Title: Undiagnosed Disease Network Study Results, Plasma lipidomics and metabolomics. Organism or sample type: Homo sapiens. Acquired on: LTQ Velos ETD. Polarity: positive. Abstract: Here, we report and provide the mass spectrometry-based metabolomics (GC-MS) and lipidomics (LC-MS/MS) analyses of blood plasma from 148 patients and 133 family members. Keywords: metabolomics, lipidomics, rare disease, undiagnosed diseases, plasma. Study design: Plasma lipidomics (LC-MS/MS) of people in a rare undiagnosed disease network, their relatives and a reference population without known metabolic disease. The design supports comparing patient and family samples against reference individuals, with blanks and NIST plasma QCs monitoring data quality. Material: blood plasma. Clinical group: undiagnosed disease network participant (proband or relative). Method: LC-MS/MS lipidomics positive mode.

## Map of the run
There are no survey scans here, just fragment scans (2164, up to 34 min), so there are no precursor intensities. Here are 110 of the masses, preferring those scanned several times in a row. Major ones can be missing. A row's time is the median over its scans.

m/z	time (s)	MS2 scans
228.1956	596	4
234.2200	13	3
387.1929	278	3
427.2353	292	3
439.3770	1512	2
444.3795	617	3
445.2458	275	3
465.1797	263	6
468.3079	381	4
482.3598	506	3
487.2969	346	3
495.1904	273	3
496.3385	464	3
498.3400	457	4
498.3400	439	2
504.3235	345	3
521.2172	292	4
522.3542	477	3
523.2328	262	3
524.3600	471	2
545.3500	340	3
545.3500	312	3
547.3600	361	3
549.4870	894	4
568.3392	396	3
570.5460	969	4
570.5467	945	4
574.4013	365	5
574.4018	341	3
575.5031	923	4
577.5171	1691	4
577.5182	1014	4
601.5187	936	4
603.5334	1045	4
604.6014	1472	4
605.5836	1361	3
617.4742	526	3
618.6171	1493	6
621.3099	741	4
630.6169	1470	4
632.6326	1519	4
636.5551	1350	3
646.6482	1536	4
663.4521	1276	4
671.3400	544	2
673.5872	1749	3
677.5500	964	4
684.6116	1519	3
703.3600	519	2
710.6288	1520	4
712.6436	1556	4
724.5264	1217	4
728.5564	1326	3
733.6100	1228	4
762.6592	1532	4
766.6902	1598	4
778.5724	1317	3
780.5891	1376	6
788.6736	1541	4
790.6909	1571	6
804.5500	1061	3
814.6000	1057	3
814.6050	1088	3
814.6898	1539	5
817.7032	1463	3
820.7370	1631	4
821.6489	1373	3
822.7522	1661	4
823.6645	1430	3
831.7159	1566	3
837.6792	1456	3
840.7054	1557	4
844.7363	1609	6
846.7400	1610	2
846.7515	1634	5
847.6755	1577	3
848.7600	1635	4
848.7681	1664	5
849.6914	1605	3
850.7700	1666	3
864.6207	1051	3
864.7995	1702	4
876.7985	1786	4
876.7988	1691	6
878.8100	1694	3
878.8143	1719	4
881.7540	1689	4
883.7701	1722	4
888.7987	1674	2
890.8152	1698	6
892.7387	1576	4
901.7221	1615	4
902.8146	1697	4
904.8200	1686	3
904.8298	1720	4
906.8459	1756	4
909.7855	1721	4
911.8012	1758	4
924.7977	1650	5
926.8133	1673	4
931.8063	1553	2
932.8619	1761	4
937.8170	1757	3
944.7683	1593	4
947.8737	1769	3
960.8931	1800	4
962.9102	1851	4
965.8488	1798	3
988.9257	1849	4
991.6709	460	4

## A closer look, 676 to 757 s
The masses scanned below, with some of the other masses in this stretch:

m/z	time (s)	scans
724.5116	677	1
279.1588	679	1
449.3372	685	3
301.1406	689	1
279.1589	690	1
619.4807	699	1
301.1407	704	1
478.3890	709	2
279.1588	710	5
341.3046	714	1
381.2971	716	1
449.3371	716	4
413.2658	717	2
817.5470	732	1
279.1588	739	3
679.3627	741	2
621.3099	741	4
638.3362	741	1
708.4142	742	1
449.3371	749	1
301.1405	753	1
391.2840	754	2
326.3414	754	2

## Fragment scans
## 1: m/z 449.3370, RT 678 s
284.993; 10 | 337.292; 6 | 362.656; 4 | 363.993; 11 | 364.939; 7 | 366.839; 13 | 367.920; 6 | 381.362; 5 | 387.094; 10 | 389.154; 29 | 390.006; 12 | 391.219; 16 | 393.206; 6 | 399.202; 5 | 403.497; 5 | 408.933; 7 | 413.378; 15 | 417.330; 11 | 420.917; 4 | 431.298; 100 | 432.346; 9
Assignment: Ion formula probably C26H45N2O4+. This scan alone may not settle the call. Much of the strong signal is not assigned to this ion.

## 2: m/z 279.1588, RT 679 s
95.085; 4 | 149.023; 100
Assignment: Assigned ions: 149.023 C8H5O3+, 95.085 C7H11+. [M+H]+ of C16H22O4; a weak lead is Dibutyl phthalate, CCCCOC(=O)c1ccccc1C(=O)OCCCC or something close to it. Likely class: Benzene and substituted derivatives.

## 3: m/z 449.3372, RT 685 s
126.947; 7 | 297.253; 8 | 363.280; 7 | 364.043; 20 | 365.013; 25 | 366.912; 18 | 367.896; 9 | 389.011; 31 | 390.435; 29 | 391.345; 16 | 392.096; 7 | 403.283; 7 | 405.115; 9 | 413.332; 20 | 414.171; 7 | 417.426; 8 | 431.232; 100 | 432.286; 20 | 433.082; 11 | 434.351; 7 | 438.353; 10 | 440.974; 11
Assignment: Ion formula probably C26H45N2O4+. This scan alone may not settle the call. Much of the strong signal is not assigned to this ion.

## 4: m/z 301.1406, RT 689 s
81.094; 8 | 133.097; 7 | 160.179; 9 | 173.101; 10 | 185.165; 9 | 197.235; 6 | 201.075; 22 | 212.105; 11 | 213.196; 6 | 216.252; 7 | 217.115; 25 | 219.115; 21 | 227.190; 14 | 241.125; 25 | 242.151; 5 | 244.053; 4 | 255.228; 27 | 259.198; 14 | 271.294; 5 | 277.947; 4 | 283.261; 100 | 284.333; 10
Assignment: Composition C16H22NaO4+; not identified further. This ion alone may not settle the call. Much of the strong signal is not assigned to this ion.

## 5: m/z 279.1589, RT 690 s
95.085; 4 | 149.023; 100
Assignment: Assigned product ions: 149.023 C8H5O3+, 95.085 C7H11+. Likely formula C16H22O4 ([M+H]+, ion C16H23O4+). Likely class: Benzene and substituted derivatives.

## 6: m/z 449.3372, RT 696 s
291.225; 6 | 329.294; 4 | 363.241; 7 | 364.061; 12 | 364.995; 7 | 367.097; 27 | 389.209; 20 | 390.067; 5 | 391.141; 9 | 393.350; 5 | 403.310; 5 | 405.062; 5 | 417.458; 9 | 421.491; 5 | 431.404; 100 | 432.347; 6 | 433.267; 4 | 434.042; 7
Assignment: Ion formula probably C26H45N2O4+. This scan alone may not settle the call. Much of the strong signal is not assigned to this ion.

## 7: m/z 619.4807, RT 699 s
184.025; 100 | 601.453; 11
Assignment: Ion formula probably C33H68N2O6P+. This scan alone may not settle the call.

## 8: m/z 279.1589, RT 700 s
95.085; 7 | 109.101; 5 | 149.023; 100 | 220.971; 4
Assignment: Fragment formulas: 149.023 C8H5O3+, 95.085 C7H11+. [M+H]+ of C16H22O4; a weak lead is Dibutyl phthalate, CCCCOC(=O)c1ccccc1C(=O)OCCCC or something close to it. Likely class: Benzene and substituted derivatives.

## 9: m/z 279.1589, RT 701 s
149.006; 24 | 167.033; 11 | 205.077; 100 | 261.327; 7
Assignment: Ion formula probably C16H23O4+. This scan alone may not settle the call. Much of the strong signal is not assigned to this ion.

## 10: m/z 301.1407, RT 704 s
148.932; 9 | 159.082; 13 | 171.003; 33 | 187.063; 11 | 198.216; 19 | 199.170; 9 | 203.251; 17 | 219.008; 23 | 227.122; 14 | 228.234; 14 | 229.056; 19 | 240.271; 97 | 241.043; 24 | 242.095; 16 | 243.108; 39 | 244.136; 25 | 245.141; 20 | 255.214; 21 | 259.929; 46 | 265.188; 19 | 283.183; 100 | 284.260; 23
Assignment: Ion formula probably C16H22NaO4+. This scan alone may not settle the call. Much of the strong signal is not assigned to this ion.

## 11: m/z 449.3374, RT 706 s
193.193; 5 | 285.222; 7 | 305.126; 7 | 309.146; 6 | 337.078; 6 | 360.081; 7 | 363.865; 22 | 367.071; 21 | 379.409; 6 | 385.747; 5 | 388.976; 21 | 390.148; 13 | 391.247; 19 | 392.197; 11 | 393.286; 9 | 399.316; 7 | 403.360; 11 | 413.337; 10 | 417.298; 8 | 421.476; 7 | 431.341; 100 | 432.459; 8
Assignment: Ion formula probably C26H45N2O4+. This scan alone may not settle the call. Much of the strong signal is not assigned to this ion.

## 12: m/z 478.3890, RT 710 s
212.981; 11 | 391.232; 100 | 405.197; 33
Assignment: Ion formula probably C29H52NO4+. This scan alone may not settle the call. Much of the strong signal is not assigned to this ion.

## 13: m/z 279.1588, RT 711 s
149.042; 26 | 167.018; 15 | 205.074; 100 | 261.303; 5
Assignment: Ion formula probably C16H23O4+. This scan alone may not settle the call. Much of the strong signal is not assigned to this ion.

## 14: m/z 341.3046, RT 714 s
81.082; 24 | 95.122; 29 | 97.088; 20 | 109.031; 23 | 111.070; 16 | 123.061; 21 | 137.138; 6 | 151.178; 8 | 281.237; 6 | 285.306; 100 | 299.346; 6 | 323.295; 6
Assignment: Composition C21H41O3+; not identified further. This scan alone may not settle the call. Much of the strong signal is not assigned to this ion.

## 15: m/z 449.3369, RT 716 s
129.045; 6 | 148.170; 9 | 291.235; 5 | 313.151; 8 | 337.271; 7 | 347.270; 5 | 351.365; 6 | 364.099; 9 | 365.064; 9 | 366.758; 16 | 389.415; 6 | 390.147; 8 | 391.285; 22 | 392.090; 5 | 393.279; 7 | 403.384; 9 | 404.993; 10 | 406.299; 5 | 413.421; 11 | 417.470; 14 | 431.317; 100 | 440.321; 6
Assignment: Ion formula probably C26H45N2O4+. This scan alone may not settle the call. Much of the strong signal is not assigned to this ion.

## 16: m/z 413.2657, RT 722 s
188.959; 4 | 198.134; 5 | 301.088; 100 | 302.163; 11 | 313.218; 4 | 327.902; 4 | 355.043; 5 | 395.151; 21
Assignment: Ion formula probably C24H38NaO4+. This scan alone may not settle the call.

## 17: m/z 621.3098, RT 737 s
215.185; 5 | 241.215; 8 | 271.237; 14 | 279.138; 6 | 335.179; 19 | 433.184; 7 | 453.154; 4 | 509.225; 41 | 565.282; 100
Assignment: Likely formula C33H50O7P2 ([M+H]+, ion C33H51O7P2+). Likely class: Benzene and substituted derivatives. This scan alone may not settle the call.
Structure candidates for C33H50O7P2 [M+H]+, most likely first: CC(C)(C)c1ccc(OP2OCC3(CO2)COP(=O)(Oc2ccc(C(C)(C)C)cc2C(C)(C)C)OC3)c(C(C)(C)C)c1 (29%) | CC(C)(C)c1ccc(OP2(=O)OCC3(CO2)COP(=O)(c2ccc(C(C)(C)C)cc2C(C)(C)C)OC3)c(C(C)(C)C)c1 (in silico) (3%) | something else (68%)

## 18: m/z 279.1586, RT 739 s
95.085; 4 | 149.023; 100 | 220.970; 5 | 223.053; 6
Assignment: Assigned ions: 149.023 C8H5O3+, 95.085 C7H11+. Likely formula C16H22O4 ([M+H]+, ion C16H23O4+). Likely class: Benzene and substituted derivatives.

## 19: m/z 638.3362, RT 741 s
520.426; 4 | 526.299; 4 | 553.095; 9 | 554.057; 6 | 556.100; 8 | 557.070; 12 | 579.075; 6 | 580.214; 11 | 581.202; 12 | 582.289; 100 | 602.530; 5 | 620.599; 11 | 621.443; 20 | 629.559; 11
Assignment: Ion formula probably C33H54NO7P2+. This ion alone may not settle the call.

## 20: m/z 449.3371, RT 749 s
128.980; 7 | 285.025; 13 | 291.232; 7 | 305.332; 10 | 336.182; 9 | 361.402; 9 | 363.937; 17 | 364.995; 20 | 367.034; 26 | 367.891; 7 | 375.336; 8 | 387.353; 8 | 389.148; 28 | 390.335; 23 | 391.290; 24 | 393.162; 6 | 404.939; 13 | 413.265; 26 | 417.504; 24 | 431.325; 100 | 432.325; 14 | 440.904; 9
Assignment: Peaks explained: 390.335 C25H44NO2+, 375.336 C24H43N2O+, 291.232 C19H31O2+. Ion formula probably C26H45N2O4+. Much of the strong signal is not assigned to this ion.

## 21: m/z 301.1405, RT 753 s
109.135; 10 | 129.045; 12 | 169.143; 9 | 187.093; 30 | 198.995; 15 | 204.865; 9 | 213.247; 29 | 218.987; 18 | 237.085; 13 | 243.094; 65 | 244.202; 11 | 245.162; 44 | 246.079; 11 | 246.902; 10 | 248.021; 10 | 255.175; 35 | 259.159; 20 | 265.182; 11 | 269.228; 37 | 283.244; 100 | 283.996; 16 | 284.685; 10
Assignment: Ion formula probably C16H22NaO4+. This scan alone may not settle the call. Much of the strong signal is not assigned to this ion.

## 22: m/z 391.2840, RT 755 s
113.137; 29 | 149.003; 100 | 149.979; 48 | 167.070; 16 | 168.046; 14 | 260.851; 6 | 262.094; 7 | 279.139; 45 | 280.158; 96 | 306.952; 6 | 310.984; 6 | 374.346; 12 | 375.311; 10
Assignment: Ion formula probably C24H39O4+. This scan alone may not settle the call. Much of the strong signal is not assigned to this ion.

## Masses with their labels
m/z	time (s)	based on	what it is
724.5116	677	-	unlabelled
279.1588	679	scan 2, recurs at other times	tentatively Dibutyl phthalate or an isomer, C16H22O4 [M+H]+, usually a lab contaminant (perhaps background, or a peak's tail)
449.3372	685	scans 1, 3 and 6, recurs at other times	tentatively C26H45N2O4+ (the spectrum may be mixed) (perhaps background, or a peak's tail)
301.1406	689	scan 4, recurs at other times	probably C16H22NaO4+ (the spectrum may be mixed) (perhaps background, or a peak's tail)
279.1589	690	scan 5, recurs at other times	probably C16H22O4 [M+H]+ (perhaps background, or a peak's tail)
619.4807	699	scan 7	tentatively C33H68N2O6P+
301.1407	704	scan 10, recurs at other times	tentatively C16H22NaO4+ (the spectrum may be mixed) (perhaps background, or a peak's tail)
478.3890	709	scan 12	tentatively C29H52NO4+ (the spectrum may be mixed)
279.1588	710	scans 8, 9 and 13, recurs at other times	tentatively Dibutyl phthalate or an isomer, C16H22O4 [M+H]+, usually a lab contaminant (perhaps background, or a peak's tail)
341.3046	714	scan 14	probably C21H41O3+ (the spectrum may be mixed)
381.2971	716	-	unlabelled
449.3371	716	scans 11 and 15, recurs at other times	tentatively C26H45N2O4+ (the spectrum may be mixed) (perhaps background, or a peak's tail)
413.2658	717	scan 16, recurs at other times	tentatively C24H38NaO4+ (perhaps background, or a peak's tail)
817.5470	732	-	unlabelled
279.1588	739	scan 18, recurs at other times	probably C16H22O4 [M+H]+ (perhaps background, or a peak's tail)
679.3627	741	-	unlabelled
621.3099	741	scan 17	probably C33H50O7P2 [M+H]+
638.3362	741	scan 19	tentatively C33H54NO7P2+
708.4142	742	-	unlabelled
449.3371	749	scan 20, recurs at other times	tentatively C26H45N2O4+ (the spectrum may be mixed) (perhaps background, or a peak's tail)
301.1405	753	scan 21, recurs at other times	tentatively C16H22NaO4+ (the spectrum may be mixed) (perhaps background, or a peak's tail)
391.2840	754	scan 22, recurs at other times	tentatively C24H39O4+ (the spectrum may be mixed) (perhaps background, or a peak's tail)
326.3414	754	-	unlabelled